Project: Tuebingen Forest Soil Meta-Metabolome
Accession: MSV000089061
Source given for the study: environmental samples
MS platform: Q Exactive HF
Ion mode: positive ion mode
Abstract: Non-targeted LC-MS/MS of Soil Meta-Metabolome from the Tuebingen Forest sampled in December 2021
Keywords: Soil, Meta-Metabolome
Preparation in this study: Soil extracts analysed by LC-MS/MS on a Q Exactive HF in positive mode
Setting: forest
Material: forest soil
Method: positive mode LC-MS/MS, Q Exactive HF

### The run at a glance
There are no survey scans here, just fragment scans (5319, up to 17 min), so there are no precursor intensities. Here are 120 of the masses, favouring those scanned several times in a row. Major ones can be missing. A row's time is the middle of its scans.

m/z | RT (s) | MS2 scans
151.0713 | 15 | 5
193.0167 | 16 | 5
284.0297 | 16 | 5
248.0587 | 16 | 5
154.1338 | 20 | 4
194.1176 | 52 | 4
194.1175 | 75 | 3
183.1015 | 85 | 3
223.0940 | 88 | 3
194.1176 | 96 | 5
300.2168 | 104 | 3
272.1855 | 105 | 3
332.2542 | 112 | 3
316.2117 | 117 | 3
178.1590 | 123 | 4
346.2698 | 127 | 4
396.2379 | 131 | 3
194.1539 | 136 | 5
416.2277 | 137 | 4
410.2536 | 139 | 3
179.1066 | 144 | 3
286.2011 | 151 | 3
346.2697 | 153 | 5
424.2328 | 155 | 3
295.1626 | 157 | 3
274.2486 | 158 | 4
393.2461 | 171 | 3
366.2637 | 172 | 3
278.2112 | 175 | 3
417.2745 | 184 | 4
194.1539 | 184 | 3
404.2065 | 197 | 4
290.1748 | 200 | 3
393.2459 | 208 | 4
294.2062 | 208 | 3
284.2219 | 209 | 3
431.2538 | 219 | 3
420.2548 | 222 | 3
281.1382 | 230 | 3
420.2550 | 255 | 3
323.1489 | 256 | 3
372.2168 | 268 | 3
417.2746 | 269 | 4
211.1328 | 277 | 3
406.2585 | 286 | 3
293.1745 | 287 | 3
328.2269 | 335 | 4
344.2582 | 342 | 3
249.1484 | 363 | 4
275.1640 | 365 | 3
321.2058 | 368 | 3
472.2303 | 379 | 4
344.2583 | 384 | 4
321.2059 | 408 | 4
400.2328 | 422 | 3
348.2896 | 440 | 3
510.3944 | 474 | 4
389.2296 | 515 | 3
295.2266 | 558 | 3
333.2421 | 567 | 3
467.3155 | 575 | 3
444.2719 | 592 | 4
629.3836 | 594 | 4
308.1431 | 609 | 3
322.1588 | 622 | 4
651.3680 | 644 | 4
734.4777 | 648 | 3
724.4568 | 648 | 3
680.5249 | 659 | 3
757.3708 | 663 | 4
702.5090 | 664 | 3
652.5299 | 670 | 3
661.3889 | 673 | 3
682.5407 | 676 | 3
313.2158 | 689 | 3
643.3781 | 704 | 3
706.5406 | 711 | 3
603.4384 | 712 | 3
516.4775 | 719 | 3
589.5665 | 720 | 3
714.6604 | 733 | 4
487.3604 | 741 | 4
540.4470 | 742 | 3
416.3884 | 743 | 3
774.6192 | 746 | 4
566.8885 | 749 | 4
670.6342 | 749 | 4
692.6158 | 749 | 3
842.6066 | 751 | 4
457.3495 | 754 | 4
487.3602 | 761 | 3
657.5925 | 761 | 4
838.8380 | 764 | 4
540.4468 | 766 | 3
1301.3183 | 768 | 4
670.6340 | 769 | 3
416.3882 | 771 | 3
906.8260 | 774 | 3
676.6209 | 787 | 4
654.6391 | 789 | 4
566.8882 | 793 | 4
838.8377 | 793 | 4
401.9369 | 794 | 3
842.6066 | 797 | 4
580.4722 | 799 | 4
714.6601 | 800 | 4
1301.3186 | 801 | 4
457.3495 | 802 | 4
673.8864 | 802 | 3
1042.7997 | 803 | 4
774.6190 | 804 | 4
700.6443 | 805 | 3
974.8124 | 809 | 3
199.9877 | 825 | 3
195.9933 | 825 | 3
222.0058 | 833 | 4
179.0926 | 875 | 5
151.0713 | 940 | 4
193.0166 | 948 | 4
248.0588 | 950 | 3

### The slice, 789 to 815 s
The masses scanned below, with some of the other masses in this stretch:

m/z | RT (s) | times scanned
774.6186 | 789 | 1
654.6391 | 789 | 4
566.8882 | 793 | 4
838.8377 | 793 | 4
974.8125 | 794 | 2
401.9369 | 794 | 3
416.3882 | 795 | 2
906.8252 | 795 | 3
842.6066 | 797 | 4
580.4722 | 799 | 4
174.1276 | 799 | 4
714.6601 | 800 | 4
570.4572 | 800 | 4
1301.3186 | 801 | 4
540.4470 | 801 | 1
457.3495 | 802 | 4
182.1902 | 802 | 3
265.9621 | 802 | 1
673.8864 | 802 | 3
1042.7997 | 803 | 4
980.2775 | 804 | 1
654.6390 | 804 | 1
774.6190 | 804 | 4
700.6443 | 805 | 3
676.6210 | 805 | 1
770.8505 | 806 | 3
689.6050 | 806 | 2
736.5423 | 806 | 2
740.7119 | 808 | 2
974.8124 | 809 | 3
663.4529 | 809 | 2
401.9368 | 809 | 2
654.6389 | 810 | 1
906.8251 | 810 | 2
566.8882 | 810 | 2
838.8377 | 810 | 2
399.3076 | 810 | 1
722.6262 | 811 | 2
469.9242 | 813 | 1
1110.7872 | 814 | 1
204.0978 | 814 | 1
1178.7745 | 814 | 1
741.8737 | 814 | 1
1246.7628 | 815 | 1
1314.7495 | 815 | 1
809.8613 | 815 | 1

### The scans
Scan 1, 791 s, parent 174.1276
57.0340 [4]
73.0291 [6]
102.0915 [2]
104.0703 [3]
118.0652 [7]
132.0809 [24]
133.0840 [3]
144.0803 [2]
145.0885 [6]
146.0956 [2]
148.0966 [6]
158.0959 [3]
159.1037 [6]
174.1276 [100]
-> Ion C12H16N+, likely [M+H]+ of C12H15N; structure open. (p = 0.96).
Candidates for C12H15N [M+H]+, with the chance of each: 2,2,4-Trimethyl-1,2-dihydroquinoline, CC1=CC(C)(C)Nc2ccccc21, p=0.43; not listed, p=0.57
Annotated peaks: 174.1276: C12H16N+ precursor; 159.1037: C11H13N+•; 158.0959: C11H12N+; 144.0803: C10H10N+; 132.0809: C9H10N+; 118.0652: C8H8N+

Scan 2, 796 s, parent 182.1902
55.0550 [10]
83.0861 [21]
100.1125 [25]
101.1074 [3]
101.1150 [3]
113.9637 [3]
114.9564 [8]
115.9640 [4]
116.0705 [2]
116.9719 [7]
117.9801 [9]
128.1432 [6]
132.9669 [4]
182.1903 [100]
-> Composition C12H24N+; not identified further. (p = 1.00).
Annotated peaks: 182.1903: C12H24N+ precursor; 128.1432: C8H18N+; 100.1125: C6H14N+; 83.0861: C6H11+; 55.0550: C4H7+

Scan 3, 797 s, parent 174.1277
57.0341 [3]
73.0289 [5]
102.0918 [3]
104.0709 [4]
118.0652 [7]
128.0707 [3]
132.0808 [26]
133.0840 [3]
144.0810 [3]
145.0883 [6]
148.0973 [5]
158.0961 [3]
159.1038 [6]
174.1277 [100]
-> Ion C12H16N+, likely [M+H]+ of C12H15N; structure open. (p = 0.94).
Candidates for C12H15N [M+H]+, with the chance of each: 2,2,4-Trimethyl-1,2-dihydroquinoline, CC1=CC(C)(C)Nc2ccccc21, p=0.43; not listed, p=0.57
Annotated peaks: 174.1277: C12H16N+ precursor; 159.1038: C11H13N+•; 158.0961: C11H12N+; 144.0810: C10H10N+; 132.0808: C9H10N+; 118.0652: C8H8N+

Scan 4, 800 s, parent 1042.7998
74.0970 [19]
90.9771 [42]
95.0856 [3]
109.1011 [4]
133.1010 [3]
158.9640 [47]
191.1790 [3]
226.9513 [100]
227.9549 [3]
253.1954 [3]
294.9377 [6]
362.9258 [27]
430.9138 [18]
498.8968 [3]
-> Likely salt cluster ion. (p = 0.90)

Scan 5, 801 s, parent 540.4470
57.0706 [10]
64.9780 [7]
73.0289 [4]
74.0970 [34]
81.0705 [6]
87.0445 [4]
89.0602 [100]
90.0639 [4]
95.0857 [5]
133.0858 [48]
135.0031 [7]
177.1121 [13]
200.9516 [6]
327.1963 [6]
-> Composition C28H62NO8+; not identified further. (p = 0.94). Likely class: Organooxygen compounds.
Annotated peaks: 95.0857: C7H11+; 87.0445: C4H7O2+; 81.0705: C6H9+; 73.0289: C3H5O2+; 57.0706: C4H9+

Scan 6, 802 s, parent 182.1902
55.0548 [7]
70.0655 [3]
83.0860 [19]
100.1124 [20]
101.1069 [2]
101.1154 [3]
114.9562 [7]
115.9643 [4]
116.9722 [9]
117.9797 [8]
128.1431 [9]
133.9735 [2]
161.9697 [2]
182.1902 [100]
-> Composition C12H24N+; not identified further. (p = 1.00).
Annotated peaks: 182.1902: C12H24N+ precursor; 128.1431: C8H18N+; 100.1124: C6H14N+; 83.0860: C6H11+; 70.0655: C4H8N+; 55.0548: C4H7+

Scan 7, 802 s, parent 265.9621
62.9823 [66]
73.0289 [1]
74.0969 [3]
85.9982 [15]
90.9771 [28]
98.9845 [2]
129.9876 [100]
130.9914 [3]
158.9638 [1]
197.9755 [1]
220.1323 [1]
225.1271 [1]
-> Likely inorganic or metal-containing ion. (p = 0.80)

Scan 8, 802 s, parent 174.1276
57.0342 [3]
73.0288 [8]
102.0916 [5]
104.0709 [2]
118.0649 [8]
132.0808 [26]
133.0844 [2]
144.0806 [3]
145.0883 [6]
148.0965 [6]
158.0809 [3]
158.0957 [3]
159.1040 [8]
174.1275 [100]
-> [M+H]+ of C12H15N, probably 2,2,4-Trimethyl-1,2-dihydroquinoline, CC1=CC(C)(C)Nc2ccccc21. (p = 0.73). Likely class: Quinolines and derivatives.
Candidates for C12H15N [M+H]+, with the chance of each: 2,2,4-Trimethyl-1,2-dihydroquinoline, CC1=CC(C)(C)Nc2ccccc21, p=0.73; not listed, p=0.27
Annotated peaks: 174.1275: C12H16N+ precursor; 159.1040: C11H13N+•; 144.0806: C10H10N+; 132.0808: C9H10N+; 118.0649: C8H8N+

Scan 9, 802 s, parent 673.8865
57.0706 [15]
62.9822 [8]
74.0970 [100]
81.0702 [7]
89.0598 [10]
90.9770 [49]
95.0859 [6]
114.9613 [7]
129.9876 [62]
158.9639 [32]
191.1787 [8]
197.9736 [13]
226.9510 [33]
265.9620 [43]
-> Likely inorganic or metal-containing ion. A better scan would help confirm this. (p = 0.78)

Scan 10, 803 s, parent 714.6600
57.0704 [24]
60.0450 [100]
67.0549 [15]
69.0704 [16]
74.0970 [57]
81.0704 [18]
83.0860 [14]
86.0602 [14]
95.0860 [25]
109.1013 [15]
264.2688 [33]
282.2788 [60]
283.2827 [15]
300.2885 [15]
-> Tentatively the lipid Cer 43:0;O5 (C43H87NO6, [M+H]+). (p = 0.80).
Annotated peaks: 282.2788: C18H36NO+; 264.2688: C18H34N+; 109.1013: C8H13+; 95.0860: C7H11+; 86.0602: C4H8NO+; 83.0860: C6H11+; 81.0704: C6H9+; 74.0970: C4H12N+; 69.0704: C5H9+; 67.0549: C5H7+; 60.0450: C2H6NO+; 57.0704: C4H9+

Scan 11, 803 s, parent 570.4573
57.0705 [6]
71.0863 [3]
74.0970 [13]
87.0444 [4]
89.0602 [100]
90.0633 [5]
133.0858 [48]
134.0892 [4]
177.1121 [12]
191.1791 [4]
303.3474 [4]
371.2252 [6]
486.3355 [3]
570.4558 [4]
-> Ion C29H64NO9+, likely [M+NH4]+ of C29H60O9; structure open. (p = 0.93). Likely class: Organooxygen compounds.
Candidates for C29H60O9 [M+NH4]+, with the chance of each: CCCCCCCCCCCC(C)OCCOCCOCCOCCOCCOCCOCCOCCO, p=0.26; CCCCCCCCCCCCCOCCOCCOCCOCCOCCOCCOCCOCCO, p=0.14; CCCCCCCCCCC(CC)OCCOCCOCCOCCOCCOCCOCCOCCO (in silico), p=0.04; CCCCCCC(CCCCCC)OCCOCCOCCOCCOCCOCCOCCOCCO (in silico), p=0.03; not listed, p=0.53
Annotated peaks: 570.4558: C29H64NO9+ precursor; 177.1121: C8H17O4+; 89.0602: C4H9O2+; 57.0705: C4H9+

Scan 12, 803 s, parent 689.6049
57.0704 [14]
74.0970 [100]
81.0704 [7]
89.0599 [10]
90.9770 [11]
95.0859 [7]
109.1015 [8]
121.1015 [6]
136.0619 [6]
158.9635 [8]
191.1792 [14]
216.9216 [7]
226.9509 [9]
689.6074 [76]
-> Composition C42H82NaO5+; not identified further. Another ion of the same compound would help confirm this.

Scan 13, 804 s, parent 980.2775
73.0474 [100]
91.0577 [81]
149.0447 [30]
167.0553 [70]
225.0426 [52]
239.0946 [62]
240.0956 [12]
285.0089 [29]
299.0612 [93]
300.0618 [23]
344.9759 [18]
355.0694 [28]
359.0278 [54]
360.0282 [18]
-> Likely siloxane background ion. (p = 0.95)

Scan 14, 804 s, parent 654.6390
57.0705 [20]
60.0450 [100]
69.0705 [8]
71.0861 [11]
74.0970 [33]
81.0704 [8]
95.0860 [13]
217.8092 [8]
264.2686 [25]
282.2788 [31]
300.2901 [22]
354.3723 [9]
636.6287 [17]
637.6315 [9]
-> Tentatively the lipid Cer 41:0;O3 (C41H83NO4, [M+H]+). (p = 0.57).
Annotated peaks: 636.6287: C41H82NO3+; 300.2901: C18H38NO2+; 282.2788: C18H36NO+; 264.2686: C18H34N+; 95.0860: C7H11+; 81.0704: C6H9+; 74.0970: C4H12N+; 71.0861: C5H11+; 69.0705: C5H9+; 60.0450: C2H6NO+; 57.0705: C4H9+

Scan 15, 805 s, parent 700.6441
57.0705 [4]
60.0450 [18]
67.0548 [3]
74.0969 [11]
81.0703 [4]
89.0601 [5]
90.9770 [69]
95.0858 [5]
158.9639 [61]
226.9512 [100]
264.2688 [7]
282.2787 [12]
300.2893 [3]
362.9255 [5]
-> Composition C42H86NO6+; not identified further. A better scan would help confirm this. Much of the strong signal is not assigned to this ion.

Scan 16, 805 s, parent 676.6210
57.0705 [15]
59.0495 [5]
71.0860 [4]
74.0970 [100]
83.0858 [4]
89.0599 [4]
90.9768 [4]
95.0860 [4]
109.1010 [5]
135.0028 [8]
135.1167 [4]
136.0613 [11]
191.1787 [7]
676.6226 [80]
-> Appears at about the same time as scan 14, and the two masses fit one molecule, C41H83NO4, as [M+H]+ there and [M+Na]+ here. Tentatively the lipid Cer 41:0;O3 (C41H83NO4, [M+Na]+). Another ion of the same compound would help confirm this. (p = 0.54).
Annotated peaks: 676.6226: C41H83NNaO4+ precursor; 136.0613: C4H10NO4+; 109.1010: C8H13+; 83.0858: C6H11+; 74.0970: C4H12N+; 71.0860: C5H11+; 59.0495: C3H7O+; 57.0705: C4H9+

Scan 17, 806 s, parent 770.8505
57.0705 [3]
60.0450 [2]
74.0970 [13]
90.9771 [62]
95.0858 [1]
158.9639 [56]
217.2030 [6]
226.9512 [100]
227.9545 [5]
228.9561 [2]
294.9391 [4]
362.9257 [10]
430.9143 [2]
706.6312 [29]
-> Likely salt cluster ion. A better scan would help confirm this. (p = 0.87)

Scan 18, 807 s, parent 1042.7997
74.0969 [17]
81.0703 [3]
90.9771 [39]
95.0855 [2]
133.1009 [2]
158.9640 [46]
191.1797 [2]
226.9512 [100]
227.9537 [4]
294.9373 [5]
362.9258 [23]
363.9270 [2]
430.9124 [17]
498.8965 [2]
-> Likely salt cluster ion. (p = 0.90)

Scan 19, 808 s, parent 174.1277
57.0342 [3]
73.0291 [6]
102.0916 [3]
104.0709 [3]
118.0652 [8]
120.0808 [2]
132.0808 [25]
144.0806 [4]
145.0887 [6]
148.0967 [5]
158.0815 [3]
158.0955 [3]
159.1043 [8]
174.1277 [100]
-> Ion C12H16N+, likely [M+H]+ of C12H15N; structure open. A better scan would help confirm this. (p = 0.87).
Candidates for C12H15N [M+H]+, with the chance of each: 2,2,4-Trimethyl-1,2-dihydroquinoline, CC1=CC(C)(C)Nc2ccccc21, p=0.39; not listed, p=0.61
Annotated peaks: 174.1277: C12H16N+ precursor; 159.1043: C11H13N+•; 144.0806: C10H10N+; 132.0808: C9H10N+; 120.0808: C8H10N+; 118.0652: C8H8N+

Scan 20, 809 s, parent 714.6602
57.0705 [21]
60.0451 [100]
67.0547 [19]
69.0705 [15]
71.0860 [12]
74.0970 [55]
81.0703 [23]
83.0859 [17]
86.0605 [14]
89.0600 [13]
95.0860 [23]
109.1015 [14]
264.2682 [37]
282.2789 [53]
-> Tentatively the lipid Cer 43:0;O5 (C43H87NO6, [M+H]+). (p = 0.80).
Annotated peaks: 282.2789: C18H36NO+; 264.2682: C18H34N+; 109.1015: C8H13+; 95.0860: C7H11+; 86.0605: C4H8NO+; 83.0859: C6H11+; 81.0703: C6H9+; 74.0970: C4H12N+; 71.0860: C5H11+; 69.0705: C5H9+; 67.0547: C5H7+; 60.0451: C2H6NO+; 57.0705: C4H9+

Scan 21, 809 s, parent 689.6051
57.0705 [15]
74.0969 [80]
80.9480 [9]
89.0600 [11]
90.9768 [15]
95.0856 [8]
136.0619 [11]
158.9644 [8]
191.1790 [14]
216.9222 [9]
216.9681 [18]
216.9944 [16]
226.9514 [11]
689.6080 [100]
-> Composition C42H82NaO5+; not identified further. Another ion of the same compound would help confirm this. Much of the strong signal is not assigned to this ion.

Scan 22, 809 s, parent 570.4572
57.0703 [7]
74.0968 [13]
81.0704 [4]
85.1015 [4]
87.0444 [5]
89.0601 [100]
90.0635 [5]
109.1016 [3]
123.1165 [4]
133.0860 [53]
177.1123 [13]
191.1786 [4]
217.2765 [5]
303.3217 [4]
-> Ion C29H64NO9+, likely [M+NH4]+ of C29H60O9; structure open. (p = 0.70). Likely class: Organooxygen compounds.
Candidates for C29H60O9 [M+NH4]+, with the chance of each: CCCCCCCCCCCCCOCCOCCOCCOCCOCCOCCOCCOCCO, p=0.19; not listed, p=0.81
Annotated peaks: 177.1123: C8H17O4+; 89.0601: C4H9O2+; 87.0444: C4H7O2+; 85.1015: C6H13+; 57.0703: C4H9+

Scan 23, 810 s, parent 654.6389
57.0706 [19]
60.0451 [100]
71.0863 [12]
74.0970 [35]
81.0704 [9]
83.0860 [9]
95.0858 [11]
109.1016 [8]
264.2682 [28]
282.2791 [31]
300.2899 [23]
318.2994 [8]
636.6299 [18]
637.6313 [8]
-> Tentatively the lipid Cer 41:0;O3 (C41H83NO4, [M+H]+). (p = 0.57).
Annotated peaks: 636.6299: C41H82NO3+; 300.2899: C18H38NO2+; 282.2791: C18H36NO+; 264.2682: C18H34N+; 109.1016: C8H13+; 95.0858: C7H11+; 83.0860: C6H11+; 81.0704: C6H9+; 74.0970: C4H12N+; 71.0863: C5H11+; 60.0451: C2H6NO+; 57.0706: C4H9+

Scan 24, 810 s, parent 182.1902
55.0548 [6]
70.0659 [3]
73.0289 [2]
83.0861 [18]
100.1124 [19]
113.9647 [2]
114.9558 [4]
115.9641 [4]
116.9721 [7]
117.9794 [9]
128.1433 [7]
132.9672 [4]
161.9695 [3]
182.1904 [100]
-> Composition C12H24N+; not identified further. (p = 1.00). Likely class: Organonitrogen compounds.
Annotated peaks: 182.1904: C12H24N+ precursor; 128.1433: C8H18N+; 100.1124: C6H14N+; 83.0861: C6H11+; 70.0659: C4H8N+; 55.0548: C4H7+

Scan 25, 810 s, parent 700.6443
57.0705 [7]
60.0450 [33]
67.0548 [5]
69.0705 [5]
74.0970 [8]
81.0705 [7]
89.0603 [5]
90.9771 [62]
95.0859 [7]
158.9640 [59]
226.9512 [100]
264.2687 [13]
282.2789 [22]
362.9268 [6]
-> Ion formula probably C42H86NO6+. Another ion of the same compound would help confirm this. Much of the strong signal is not assigned to this ion.

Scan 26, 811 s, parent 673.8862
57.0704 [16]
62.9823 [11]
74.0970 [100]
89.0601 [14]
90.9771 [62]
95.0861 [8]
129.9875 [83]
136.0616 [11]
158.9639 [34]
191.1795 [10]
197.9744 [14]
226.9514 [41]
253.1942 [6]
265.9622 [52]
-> Likely inorganic or metal-containing ion. A better scan would help confirm this. (p = 0.78)

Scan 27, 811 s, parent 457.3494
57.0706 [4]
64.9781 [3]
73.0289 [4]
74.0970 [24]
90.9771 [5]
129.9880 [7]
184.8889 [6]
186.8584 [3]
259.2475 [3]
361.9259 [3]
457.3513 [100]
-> Fragments with one fitting formula: 74.0970 C4H12N+, 73.0289 C3H5O2+. No formula scored well. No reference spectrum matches.

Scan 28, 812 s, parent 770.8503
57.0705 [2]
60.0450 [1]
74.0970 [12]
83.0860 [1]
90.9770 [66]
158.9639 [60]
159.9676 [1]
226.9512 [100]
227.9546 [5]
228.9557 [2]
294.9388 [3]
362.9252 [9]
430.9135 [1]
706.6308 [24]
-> Likely salt cluster ion. A better scan would help confirm this. (p = 0.87)

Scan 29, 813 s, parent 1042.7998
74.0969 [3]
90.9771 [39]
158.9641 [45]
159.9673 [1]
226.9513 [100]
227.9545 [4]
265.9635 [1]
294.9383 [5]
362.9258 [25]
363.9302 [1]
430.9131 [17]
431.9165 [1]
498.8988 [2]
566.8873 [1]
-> Likely salt cluster ion. (p = 0.90)

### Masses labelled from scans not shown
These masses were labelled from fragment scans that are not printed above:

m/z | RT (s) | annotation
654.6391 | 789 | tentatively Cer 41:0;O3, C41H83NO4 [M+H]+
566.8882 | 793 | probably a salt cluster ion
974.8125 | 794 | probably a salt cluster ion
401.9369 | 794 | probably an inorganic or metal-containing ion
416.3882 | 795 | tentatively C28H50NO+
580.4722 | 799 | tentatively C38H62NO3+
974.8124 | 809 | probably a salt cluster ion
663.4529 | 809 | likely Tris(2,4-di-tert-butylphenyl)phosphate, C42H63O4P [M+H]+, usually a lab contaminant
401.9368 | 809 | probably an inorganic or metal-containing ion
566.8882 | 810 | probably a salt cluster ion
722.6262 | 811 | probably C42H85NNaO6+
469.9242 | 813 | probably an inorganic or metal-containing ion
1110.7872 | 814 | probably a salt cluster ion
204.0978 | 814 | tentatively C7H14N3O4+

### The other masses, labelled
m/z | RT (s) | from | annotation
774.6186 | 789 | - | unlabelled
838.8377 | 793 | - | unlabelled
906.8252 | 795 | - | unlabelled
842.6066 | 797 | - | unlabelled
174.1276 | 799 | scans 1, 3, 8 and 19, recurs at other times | likely 2,2,4-Trimethyl-1,2-dihydroquinoline, C12H15N [M+H]+, usually a lab contaminant (perhaps background, or a peak's tail)
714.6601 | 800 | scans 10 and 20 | tentatively Cer 43:0;O5, C43H87NO6 [M+H]+
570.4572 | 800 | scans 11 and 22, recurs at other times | probably C29H60O9 [M+NH4]+ (perhaps background, or a peak's tail)
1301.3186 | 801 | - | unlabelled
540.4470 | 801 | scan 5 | C28H62NO8+
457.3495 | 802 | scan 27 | unlabelled
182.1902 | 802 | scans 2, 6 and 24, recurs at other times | C12H24N+ (perhaps background, or a peak's tail)
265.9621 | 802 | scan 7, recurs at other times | probably an inorganic or metal-containing ion (perhaps background, or a peak's tail)
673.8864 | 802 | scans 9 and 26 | probably an inorganic or metal-containing ion
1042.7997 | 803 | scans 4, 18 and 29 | probably a salt cluster ion
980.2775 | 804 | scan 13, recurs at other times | probably a siloxane background ion (perhaps background, or a peak's tail)
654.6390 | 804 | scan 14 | tentatively Cer 41:0;O3, C41H83NO4 [M+H]+
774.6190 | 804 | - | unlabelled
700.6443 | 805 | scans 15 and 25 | probably C42H86NO6+ (the spectrum may be mixed)
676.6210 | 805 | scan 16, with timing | probably [M+Na]+ of the molecule that gives 654.6389 (tentatively Cer 41:0;O3)
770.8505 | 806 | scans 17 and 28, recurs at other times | probably a salt cluster ion (perhaps background, or a peak's tail)
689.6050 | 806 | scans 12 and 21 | probably C42H82NaO5+
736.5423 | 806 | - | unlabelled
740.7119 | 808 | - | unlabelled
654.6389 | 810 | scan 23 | tentatively Cer 41:0;O3, C41H83NO4 [M+H]+
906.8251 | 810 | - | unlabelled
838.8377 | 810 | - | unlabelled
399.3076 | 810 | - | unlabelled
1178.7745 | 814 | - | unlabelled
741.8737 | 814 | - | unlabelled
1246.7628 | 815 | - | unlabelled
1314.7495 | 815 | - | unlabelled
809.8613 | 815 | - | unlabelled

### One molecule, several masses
- At 810 s, 2 masses probably come from one molecule, tentatively Cer 41:0;O3 (C41H83NO4): 654.6389 [M+H]+ and 676.6210 [M+Na]+.